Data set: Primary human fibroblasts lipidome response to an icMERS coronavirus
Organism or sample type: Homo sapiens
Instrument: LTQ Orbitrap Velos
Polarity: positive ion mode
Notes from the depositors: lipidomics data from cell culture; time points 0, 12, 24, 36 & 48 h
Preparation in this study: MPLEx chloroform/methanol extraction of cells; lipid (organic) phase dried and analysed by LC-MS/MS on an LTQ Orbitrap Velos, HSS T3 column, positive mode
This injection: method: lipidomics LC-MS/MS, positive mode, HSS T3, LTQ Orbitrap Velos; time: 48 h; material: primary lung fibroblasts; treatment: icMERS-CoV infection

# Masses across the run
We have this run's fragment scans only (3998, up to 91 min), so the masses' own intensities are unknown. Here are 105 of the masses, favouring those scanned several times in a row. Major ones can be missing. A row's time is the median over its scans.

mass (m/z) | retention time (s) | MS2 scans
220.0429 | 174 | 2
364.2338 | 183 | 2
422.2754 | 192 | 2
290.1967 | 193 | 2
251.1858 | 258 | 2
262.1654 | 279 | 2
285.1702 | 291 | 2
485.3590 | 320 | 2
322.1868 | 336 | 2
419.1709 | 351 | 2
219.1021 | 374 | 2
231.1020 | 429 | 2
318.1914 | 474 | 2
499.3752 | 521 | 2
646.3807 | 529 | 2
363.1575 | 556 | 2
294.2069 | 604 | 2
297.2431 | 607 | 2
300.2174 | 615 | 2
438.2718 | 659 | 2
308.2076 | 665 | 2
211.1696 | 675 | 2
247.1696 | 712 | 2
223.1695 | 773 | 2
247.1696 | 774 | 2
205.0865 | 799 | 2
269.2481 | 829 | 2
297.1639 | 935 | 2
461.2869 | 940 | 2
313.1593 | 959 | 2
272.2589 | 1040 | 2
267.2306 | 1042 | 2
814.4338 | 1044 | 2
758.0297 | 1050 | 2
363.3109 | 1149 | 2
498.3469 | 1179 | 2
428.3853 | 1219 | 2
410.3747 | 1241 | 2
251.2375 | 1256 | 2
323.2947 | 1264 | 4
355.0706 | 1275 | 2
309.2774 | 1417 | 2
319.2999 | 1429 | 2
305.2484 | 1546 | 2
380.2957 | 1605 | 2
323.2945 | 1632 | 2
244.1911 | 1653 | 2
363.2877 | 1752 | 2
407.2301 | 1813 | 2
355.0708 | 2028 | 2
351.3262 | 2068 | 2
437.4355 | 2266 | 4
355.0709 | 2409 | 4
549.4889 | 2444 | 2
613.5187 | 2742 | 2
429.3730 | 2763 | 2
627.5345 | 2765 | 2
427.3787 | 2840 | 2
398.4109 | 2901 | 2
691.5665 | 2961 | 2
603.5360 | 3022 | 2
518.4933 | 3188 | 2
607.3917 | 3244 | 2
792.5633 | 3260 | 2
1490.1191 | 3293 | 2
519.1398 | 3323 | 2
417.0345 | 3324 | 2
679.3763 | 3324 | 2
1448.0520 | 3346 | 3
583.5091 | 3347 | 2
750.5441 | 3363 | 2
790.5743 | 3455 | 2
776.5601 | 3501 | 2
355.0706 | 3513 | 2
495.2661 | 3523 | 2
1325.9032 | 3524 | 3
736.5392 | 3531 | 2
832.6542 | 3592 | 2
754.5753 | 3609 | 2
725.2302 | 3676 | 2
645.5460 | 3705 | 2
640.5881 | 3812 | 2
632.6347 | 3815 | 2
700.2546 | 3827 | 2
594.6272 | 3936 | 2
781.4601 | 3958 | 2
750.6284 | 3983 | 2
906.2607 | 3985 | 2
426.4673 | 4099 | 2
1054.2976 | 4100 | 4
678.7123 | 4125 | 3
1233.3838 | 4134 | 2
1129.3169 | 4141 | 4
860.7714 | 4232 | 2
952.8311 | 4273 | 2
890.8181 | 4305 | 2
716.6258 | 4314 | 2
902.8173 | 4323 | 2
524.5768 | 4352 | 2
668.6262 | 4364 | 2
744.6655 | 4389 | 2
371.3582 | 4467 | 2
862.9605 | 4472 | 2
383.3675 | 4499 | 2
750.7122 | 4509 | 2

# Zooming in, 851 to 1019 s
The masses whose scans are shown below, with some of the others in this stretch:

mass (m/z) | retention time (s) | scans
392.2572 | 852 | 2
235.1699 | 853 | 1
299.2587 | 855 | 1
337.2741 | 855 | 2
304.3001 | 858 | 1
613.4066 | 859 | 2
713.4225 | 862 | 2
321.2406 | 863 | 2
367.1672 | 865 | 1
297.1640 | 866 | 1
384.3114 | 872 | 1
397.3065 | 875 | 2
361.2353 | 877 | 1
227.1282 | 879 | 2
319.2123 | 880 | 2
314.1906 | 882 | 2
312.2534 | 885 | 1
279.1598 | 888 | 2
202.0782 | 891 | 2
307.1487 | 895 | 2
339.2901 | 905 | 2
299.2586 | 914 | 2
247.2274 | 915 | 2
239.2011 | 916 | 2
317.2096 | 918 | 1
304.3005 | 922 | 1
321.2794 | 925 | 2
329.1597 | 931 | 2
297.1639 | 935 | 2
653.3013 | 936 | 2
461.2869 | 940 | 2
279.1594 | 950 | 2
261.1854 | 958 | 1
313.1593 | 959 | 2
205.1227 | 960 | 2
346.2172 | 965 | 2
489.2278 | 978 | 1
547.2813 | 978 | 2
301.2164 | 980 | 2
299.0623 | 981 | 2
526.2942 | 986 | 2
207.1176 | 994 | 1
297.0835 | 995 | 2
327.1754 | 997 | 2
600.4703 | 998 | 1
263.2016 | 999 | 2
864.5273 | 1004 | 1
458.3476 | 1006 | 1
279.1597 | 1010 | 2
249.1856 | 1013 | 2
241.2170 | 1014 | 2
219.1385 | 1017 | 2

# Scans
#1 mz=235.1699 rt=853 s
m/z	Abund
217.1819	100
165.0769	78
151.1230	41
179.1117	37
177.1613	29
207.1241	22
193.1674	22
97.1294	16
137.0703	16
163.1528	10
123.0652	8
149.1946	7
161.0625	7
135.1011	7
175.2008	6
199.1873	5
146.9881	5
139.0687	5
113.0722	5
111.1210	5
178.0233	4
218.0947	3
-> The ion is C15H23O2+. A better scan would help confirm this. Much of the strong signal is not assigned to this ion.

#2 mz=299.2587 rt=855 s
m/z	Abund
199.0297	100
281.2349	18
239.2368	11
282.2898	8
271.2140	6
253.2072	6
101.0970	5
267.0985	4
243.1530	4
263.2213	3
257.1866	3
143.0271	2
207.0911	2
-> Tentative composition C18H35O3+. Much of the strong signal is not assigned to this ion.

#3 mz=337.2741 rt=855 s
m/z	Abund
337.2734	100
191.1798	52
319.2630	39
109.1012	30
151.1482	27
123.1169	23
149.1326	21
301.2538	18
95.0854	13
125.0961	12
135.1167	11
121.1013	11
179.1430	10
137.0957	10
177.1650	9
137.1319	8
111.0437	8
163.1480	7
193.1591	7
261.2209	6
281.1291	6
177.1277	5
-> The ion is C21H37O3+. Confidence 0.99.
Assigned peaks: 95.0854: C7H11+ | 109.1012: C8H13+ | 111.0437: C6H7O2+ | 121.1013: C9H13+ | 123.1169: C9H15+ | 125.0961: C8H13O+ | 135.1167: C10H15+ | 137.0957: C9H13O+ | 137.1319: C10H17+ | 149.1326: C11H17+ | 151.1482: C11H19+ | 163.1480: C12H19+ | 177.1277: C12H17O+ | 177.1650: C13H21+ | 179.1430: C12H19O+ | 191.1798: C14H23+ | 193.1591: C13H21O+ | 261.2209: C18H29O+ (C3H8O2 lost) | 301.2538: C21H33O+ (2 H2O lost) | 319.2630: C21H35O2+ (H2O lost) | 337.2734: C21H37O3+ precursor

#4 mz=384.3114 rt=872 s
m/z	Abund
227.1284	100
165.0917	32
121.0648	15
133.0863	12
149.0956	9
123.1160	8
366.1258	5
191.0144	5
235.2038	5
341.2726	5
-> The ion is C22H42NO4+. Confidence 0.97. Likely class: Benzene and substituted derivatives.
Assigned peaks: 121.0648: C8H9O+ | 123.1160: C9H15+ | 149.0956: C10H13O+ | 165.0917: C10H13O2+ | 227.1284: C12H19O4+

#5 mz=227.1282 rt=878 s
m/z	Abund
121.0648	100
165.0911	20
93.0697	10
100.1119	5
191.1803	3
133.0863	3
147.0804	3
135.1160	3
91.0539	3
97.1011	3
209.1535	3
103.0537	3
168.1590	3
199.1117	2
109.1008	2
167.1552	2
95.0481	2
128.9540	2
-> C12H19O4+; most likely C12H18O4 as [M+H]+. No structure assigned. Confidence 0.97.
Structure candidates for C12H18O4 [M+H]+, most likely first: 2-[2-(2-phenoxyethoxy)ethoxy]ethanol, OCCOCCOCCOc1ccccc1: 24% | none of these: 76%
Assigned peaks: 93.0697: C7H9+ | 121.0648: C8H9O+ | 165.0911: C10H13O2+ (C2H6O2 lost)

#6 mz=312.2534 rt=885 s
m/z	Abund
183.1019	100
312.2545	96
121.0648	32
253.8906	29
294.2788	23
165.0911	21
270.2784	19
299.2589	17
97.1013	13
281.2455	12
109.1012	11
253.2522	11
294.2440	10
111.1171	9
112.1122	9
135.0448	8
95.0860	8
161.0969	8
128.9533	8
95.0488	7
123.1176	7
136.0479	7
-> Tentative composition C18H34NO3+. Confidence 0.77.
Structure candidates for C18H30O3 [M+NH4]+, most likely first: NP-40, CC(C)(C)CC(C)(C)c1ccc(OCCOCCO)cc1: 44% | none of these: 56%
Assigned peaks: 95.0488: C6H7O+ | 95.0860: C7H11+ | 97.1013: C7H13+ | 109.1012: C8H13+ | 111.1171: C8H15+ | 121.0648: C8H9O+ | 123.1176: C9H15+ | 135.0448: C8H7O2+ | 161.0969: C11H13O+ | 165.0911: C10H13O2+ | 183.1019: C10H15O3+ | 253.2522: C17H33O+ (CHNO2 lost) | 294.2440: C18H32NO2+ (H2O lost) | 312.2545: C18H34NO3+ precursor

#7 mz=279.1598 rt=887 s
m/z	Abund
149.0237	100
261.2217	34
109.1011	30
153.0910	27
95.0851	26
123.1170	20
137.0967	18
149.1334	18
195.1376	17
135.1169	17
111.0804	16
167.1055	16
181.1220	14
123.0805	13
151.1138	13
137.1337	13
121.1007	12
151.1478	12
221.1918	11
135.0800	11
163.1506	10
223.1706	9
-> C16H23O4+; most likely C16H22O4 as [M+H]+. No structure assigned. Confidence 1.00. Likely class: Benzene and substituted derivatives.
Structure candidates for C16H22O4 [M+H]+, most likely first: Dibutyl phthalate, CCCCOC(=O)c1ccccc1C(=O)OCCCC: 21% | Diisobutyl phthalate, CC(C)COC(=O)c1ccccc1C(=O)OCC(C)C: 10% | MEHP, CCCCC(CC)COC(=O)c1ccccc1C(=O)O: 7% | Octyl hydrogen phthalate, CCCCCCCCOC(=O)c1ccccc1C(=O)O: 4% | none of these: 58%
Assigned peaks: 95.0851: C7H11+ | 109.1011: C8H13+ | 111.0804: C7H11O+ | 121.1007: C9H13+ | 123.0805: C8H11O+ | 123.1170: C9H15+ | 135.0800: C9H11O+ | 135.1169: C10H15+ | 137.0967: C9H13O+ | 149.0237: C8H5O3+ | 149.1334: C11H17+ | 151.1478: C11H19+ | 153.0910: C9H13O2+ | 181.1220: C11H17O2+ (C5H6O2 lost) | 195.1376: C12H19O2+ (C4H4O2 lost)

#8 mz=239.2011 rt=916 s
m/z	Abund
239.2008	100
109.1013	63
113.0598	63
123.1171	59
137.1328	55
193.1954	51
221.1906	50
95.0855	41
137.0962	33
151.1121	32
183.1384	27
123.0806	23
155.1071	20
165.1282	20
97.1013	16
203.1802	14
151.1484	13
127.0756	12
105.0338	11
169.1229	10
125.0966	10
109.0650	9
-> C15H27O2+; most likely C15H26O2 as [M+H]+. No structure assigned. Confidence 0.95.
Assigned peaks: 95.0855: C7H11+ | 97.1013: C7H13+ | 109.0650: C7H9O+ | 109.1013: C8H13+ | 113.0598: C6H9O2+ | 123.0806: C8H11O+ | 123.1171: C9H15+ | 125.0966: C8H13O+ | 127.0756: C7H11O2+ | 137.0962: C9H13O+ | 137.1328: C10H17+ | 151.1121: C10H15O+ (C5H12O lost) | 151.1484: C11H19+ (C4H8O2 lost) | 155.1071: C9H15O2+ (C6H12 lost) | 165.1282: C11H17O+ (C4H10O lost) | 169.1229: C10H17O2+ (C5H10 lost) | 183.1384: C11H19O2+ (C4H8 lost) | 193.1954: C14H25+ (CH2O2 lost) | 203.1802: C15H23+ (2 H2O lost) | 221.1906: C15H25O+ (H2O lost) | 239.2008: C15H27O2+ precursor

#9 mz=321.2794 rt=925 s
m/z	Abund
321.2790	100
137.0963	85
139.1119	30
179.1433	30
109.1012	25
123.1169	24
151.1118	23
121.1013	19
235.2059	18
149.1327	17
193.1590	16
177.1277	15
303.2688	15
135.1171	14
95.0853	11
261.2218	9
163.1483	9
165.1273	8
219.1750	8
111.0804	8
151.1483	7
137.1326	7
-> C21H37O2+; most likely C21H36O2 as [M+H]+. No structure assigned. Confidence 0.76.
Assigned peaks: 95.0853: C7H11+ | 109.1012: C8H13+ | 111.0804: C7H11O+ | 121.1013: C9H13+ | 123.1169: C9H15+ | 135.1171: C10H15+ | 137.0963: C9H13O+ | 137.1326: C10H17+ | 139.1119: C9H15O+ | 149.1327: C11H17+ | 151.1118: C10H15O+ | 151.1483: C11H19+ | 163.1483: C12H19+ | 165.1273: C11H17O+ | 177.1277: C12H17O+ | 179.1433: C12H19O+ | 193.1590: C13H21O+ | 219.1750: C15H23O+ | 235.2059: C16H27O+ (C5H10O lost) | 261.2218: C18H29O+ (C3H8O lost) | 303.2688: C21H35O+ (H2O lost) | 321.2790: C21H37O2+ precursor

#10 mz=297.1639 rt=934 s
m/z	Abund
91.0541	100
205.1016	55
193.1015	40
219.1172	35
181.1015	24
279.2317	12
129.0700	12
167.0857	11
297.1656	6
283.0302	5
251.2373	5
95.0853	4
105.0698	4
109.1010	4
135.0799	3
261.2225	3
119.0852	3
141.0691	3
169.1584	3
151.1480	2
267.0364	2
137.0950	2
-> The ion is C23H21+. Confidence 0.94.
Assigned peaks: 91.0541: C7H7+ | 95.0853: C7H11+ | 105.0698: C8H9+ | 109.1010: C8H13+ | 129.0700: C10H9+ | 167.0857: C13H11+ | 181.1015: C14H13+ | 193.1015: C15H13+ | 205.1016: C16H13+ (C7H8 lost) | 219.1172: C17H15+ (C6H6 lost) | 297.1656: C23H21+ precursor

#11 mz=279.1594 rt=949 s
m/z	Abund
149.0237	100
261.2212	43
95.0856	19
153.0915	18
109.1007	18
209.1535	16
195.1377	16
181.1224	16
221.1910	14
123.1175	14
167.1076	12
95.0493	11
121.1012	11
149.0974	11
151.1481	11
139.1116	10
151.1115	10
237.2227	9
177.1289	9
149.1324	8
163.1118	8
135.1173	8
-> C16H23O4+; most likely C16H22O4 as [M+H]+. No structure assigned. Confidence 1.00. Likely class: Benzene and substituted derivatives.
Structure candidates for C16H22O4 [M+H]+, most likely first: Dibutyl phthalate, CCCCOC(=O)c1ccccc1C(=O)OCCCC: 27% | Diisobutyl phthalate, CC(C)COC(=O)c1ccccc1C(=O)OCC(C)C: 8% | Octyl hydrogen phthalate, CCCCCCCCOC(=O)c1ccccc1C(=O)O: 6% | MEHP, CCCCC(CC)COC(=O)c1ccccc1C(=O)O: 5% | di-sec-butyl phthalate, CCC(C)OC(=O)c1ccccc1C(=O)OC(C)CC: 4% | none of these: 50%
Assigned peaks: 95.0493: C6H7O+ | 95.0856: C7H11+ | 109.1007: C8H13+ | 121.1012: C9H13+ | 123.1175: C9H15+ | 135.1173: C10H15+ | 139.1116: C9H15O+ | 149.0237: C8H5O3+ | 149.1324: C11H17+ | 151.1115: C10H15O+ | 151.1481: C11H19+ | 153.0915: C9H13O2+ | 163.1118: C11H15O+ | 167.1076: C10H15O2+ | 181.1224: C11H17O2+ (C5H6O2 lost) | 195.1377: C12H19O2+ (C4H4O2 lost) | 209.1535: C13H21O2+ (C3H2O2 lost)

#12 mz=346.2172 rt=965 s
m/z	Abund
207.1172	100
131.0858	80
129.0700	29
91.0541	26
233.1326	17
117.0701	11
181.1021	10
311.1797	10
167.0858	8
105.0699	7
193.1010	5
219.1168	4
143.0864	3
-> Tentative composition C24H28NO+. Confidence 0.82.
Assigned peaks: 91.0541: C7H7+ | 105.0699: C8H9+ | 117.0701: C9H9+ | 129.0700: C10H9+ | 131.0858: C10H11+ | 167.0858: C13H11+ | 181.1021: C14H13+ | 193.1010: C15H13+ | 207.1172: C16H15+ | 233.1326: C18H17+ | 311.1797: C24H23+ (H2O + NH3 lost)

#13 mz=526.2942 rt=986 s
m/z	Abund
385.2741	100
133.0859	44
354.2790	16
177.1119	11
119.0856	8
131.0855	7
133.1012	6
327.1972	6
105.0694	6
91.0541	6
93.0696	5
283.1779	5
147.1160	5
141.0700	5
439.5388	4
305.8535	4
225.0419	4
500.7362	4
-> Fragments are those of a lysophosphatidylethanolamine. Mass fits LPE 22:6, C27H44NO7P, as [M+H]+. The chain is known only by its carbons and double bonds.
Assigned peaks: 91.0541: C7H7+ | 93.0696: C7H9+ | 105.0694: C8H9+ | 119.0856: C9H11+ | 131.0855: C10H11+ | 133.1012: C10H13+ | 141.0700: C11H9+ | 327.1972: C21H27O3+ | 354.2790: C24H36NO+ | 385.2741: C25H37O3+

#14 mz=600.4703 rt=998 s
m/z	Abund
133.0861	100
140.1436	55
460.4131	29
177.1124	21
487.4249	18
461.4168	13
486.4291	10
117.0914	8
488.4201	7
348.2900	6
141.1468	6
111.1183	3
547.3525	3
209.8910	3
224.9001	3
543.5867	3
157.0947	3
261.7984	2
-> The ion is C30H66NO10+. Confidence 0.96. Likely class: Organooxygen compounds.
Assigned peaks: 117.0914: C6H13O2+ | 133.0861: C6H13O3+ | 177.1124: C8H17O4+

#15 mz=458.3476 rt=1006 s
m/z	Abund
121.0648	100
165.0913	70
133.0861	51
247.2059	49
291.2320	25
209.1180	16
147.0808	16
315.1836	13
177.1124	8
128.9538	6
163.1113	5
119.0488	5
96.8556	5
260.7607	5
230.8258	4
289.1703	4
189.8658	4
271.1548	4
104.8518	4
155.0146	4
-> C25H48NO6+; most likely C25H44O6 as [M+NH4]+. No structure assigned. Confidence 0.97. Likely class: Benzene and substituted derivatives.
Structure candidates for C25H44O6 [M+NH4]+, most likely first: CCCCCCC(C)(C)c1ccc(OCCOCCOCCOCCOCCO)cc1: 43% | CCCCCCCCCc1ccc(OCCOCCOCCOCCOCCO)cc1: 11% | CCCCCC(C)(CC)c1ccc(OCCOCCOCCOCCOCCO)cc1: 4% | CCC(C)CCC(CC)c1ccc(OCCOCCOCCOCCOCCO)cc1: 4% | none of these: 38%
Assigned peaks: 119.0488: C8H7O+ | 121.0648: C8H9O+ | 147.0808: C10H11O+ | 163.1113: C11H15O+ | 165.0913: C10H13O2+ | 209.1180: C12H17O3+ | 247.2059: C17H27O+ | 271.1548: C14H23O5+

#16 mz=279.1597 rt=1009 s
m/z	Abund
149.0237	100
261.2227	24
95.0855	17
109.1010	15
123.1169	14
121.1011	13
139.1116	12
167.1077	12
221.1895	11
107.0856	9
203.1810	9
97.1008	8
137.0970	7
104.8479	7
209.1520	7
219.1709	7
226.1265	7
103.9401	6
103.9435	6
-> C16H23O4+; most likely C16H22O4 as [M+H]+. No structure assigned. Confidence 0.86. Likely class: Benzene and substituted derivatives.
Structure candidates for C16H22O4 [M+H]+, most likely first: Dibutyl phthalate, CCCCOC(=O)c1ccccc1C(=O)OCCCC: 13% | Diisobutyl phthalate, CC(C)COC(=O)c1ccccc1C(=O)OCC(C)C: 3% | none of these: 84%
Assigned peaks: 95.0855: C7H11+ | 97.1008: C7H13+ | 107.0856: C8H11+ | 109.1010: C8H13+ | 121.1011: C9H13+ | 123.1169: C9H15+ | 137.0970: C9H13O+ | 139.1116: C9H15O+ | 149.0237: C8H5O3+ | 167.1077: C10H15O2+

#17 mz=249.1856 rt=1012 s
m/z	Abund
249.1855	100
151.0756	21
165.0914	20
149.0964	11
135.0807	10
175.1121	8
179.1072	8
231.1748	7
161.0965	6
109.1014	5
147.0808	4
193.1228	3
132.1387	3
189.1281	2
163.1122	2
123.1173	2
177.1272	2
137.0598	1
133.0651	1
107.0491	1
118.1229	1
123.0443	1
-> C16H25O2+; most likely C16H24O2 as [M+H]+. No structure assigned. Confidence 0.95.
Assigned peaks: 107.0491: C7H7O+ | 109.1014: C8H13+ | 123.0443: C7H7O2+ | 123.1173: C9H15+ | 133.0651: C9H9O+ | 135.0807: C9H11O+ | 137.0598: C8H9O2+ | 147.0808: C10H11O+ | 149.0964: C10H13O+ | 151.0756: C9H11O2+ (C7H14 lost) | 161.0965: C11H13O+ (C5H12O lost) | 163.1122: C11H15O+ (C5H10O lost) | 165.0914: C10H13O2+ (C6H12 lost) | 175.1121: C12H15O+ (C4H10O lost) | 177.1272: C12H17O+ (C4H8O lost) | 179.1072: C11H15O2+ (C5H10 lost) | 189.1281: C13H17O+ (C3H8O lost) | 193.1228: C12H17O2+ (C4H8 lost) | 231.1748: C16H23O+ (H2O lost) | 249.1855: C16H25O2+ precursor

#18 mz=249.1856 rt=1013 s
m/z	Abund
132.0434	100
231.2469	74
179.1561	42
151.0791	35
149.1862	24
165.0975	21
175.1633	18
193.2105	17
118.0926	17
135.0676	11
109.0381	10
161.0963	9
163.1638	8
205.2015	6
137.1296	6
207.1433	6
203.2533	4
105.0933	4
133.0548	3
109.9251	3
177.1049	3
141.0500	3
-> The ion is C16H25O2+. A better scan would help confirm this. Much of the strong signal is not assigned to this ion.

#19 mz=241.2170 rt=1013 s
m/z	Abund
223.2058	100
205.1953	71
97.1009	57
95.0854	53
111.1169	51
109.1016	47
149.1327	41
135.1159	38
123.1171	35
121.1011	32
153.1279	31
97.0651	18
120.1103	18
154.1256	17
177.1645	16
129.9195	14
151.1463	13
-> C15H29O2+; most likely C15H28O2 as [M+H]+. No structure assigned. Confidence 0.72.
Assigned peaks: 95.0854: C7H11+ | 97.0651: C6H9O+ | 97.1009: C7H13+ | 109.1016: C8H13+ | 111.1169: C8H15+ | 121.1011: C9H13+ | 123.1171: C9H15+ | 153.1279: C10H17O+ (C5H12O lost) | 177.1645: C13H21+ | 205.1953: C15H25+ (2 H2O lost) | 223.2058: C15H27O+ (H2O lost)

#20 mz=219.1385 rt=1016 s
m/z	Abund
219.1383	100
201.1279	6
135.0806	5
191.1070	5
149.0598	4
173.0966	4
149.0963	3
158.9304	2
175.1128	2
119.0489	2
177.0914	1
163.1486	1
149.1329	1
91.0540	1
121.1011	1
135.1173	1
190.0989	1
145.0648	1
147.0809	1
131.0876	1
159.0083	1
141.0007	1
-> The ion is C14H19O2+. Confidence 1.00.
Assigned peaks: 91.0540: C7H7+ | 119.0489: C8H7O+ | 121.1011: C9H13+ (C5H6O2 lost) | 135.0806: C9H11O+ (C5H8O lost) | 135.1173: C10H15+ (C4H4O2 lost) | 145.0648: C10H9O+ (C4H10O lost) | 147.0809: C10H11O+ (C4H8O lost) | 149.0598: C9H9O2+ (C5H10 lost) | 149.0963: C10H13O+ (C4H6O lost) | 149.1329: C11H17+ (C3H2O2 lost) | 163.1486: C12H19+ (C2O2 lost) | 173.0966: C12H13O+ (C2H6O lost) | 175.1128: C12H15O+ (C2H4O lost) | 177.0914: C11H13O2+ (C3H6 lost) | 190.0989: C12H14O2+• | 191.1070: C12H15O2+ (C2H4 lost) | 201.1279: C14H17O+ (H2O lost) | 219.1383: C14H19O2+ precursor

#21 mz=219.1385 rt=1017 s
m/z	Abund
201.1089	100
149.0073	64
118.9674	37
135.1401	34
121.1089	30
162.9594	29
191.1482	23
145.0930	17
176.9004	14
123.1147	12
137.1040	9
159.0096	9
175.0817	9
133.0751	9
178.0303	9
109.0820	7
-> The ion is C14H19O2+. A better scan would help confirm this. Much of the strong signal is not assigned to this ion.

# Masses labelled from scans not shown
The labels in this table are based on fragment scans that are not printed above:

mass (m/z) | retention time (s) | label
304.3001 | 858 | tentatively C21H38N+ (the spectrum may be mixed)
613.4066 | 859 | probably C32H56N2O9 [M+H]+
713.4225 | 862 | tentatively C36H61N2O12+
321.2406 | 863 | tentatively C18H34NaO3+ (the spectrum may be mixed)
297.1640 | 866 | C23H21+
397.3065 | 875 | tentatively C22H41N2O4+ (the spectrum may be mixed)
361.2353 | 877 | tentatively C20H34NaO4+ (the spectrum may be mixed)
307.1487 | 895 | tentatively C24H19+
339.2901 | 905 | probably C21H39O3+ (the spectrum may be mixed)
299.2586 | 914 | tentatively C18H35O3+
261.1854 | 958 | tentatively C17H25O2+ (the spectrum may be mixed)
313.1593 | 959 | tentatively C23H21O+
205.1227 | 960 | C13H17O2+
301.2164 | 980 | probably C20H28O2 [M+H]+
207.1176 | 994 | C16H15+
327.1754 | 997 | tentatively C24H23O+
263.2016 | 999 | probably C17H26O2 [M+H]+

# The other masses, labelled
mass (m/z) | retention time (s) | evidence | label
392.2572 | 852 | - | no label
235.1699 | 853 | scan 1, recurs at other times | probably C15H23O2+ (the spectrum may be mixed) (perhaps background, or a peak's tail)
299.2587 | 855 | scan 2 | tentatively C18H35O3+ (the spectrum may be mixed)
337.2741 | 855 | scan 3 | C21H37O3+
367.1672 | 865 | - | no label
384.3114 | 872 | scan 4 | C22H42NO4+
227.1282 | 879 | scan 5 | probably C12H18O4 [M+H]+
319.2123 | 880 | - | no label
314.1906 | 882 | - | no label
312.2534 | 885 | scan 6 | tentatively C18H34NO3+
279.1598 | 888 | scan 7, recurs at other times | probably C16H22O4 [M+H]+ (perhaps background, or a peak's tail)
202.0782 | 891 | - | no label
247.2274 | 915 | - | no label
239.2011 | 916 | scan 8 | probably C15H26O2 [M+H]+
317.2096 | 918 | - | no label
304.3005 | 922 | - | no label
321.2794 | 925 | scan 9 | probably C21H36O2 [M+H]+
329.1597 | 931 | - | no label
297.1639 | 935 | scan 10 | C23H21+
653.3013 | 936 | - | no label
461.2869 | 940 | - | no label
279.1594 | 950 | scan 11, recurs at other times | probably C16H22O4 [M+H]+ (perhaps background, or a peak's tail)
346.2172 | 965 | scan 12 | tentatively C24H28NO+
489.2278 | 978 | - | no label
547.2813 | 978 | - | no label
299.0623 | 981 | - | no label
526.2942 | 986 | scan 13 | LPE 22:6, C27H44NO7P [M+H]+
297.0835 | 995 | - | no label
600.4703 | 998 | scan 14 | C30H66NO10+
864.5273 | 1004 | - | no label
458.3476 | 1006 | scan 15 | probably C25H44O6 [M+NH4]+
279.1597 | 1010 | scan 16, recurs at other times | probably C16H22O4 [M+H]+ (perhaps background, or a peak's tail)
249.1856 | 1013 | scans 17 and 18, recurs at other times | probably C16H24O2 [M+H]+ (perhaps background, or a peak's tail)
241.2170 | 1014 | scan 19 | probably C15H28O2 [M+H]+
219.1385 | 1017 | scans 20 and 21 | C14H19O2+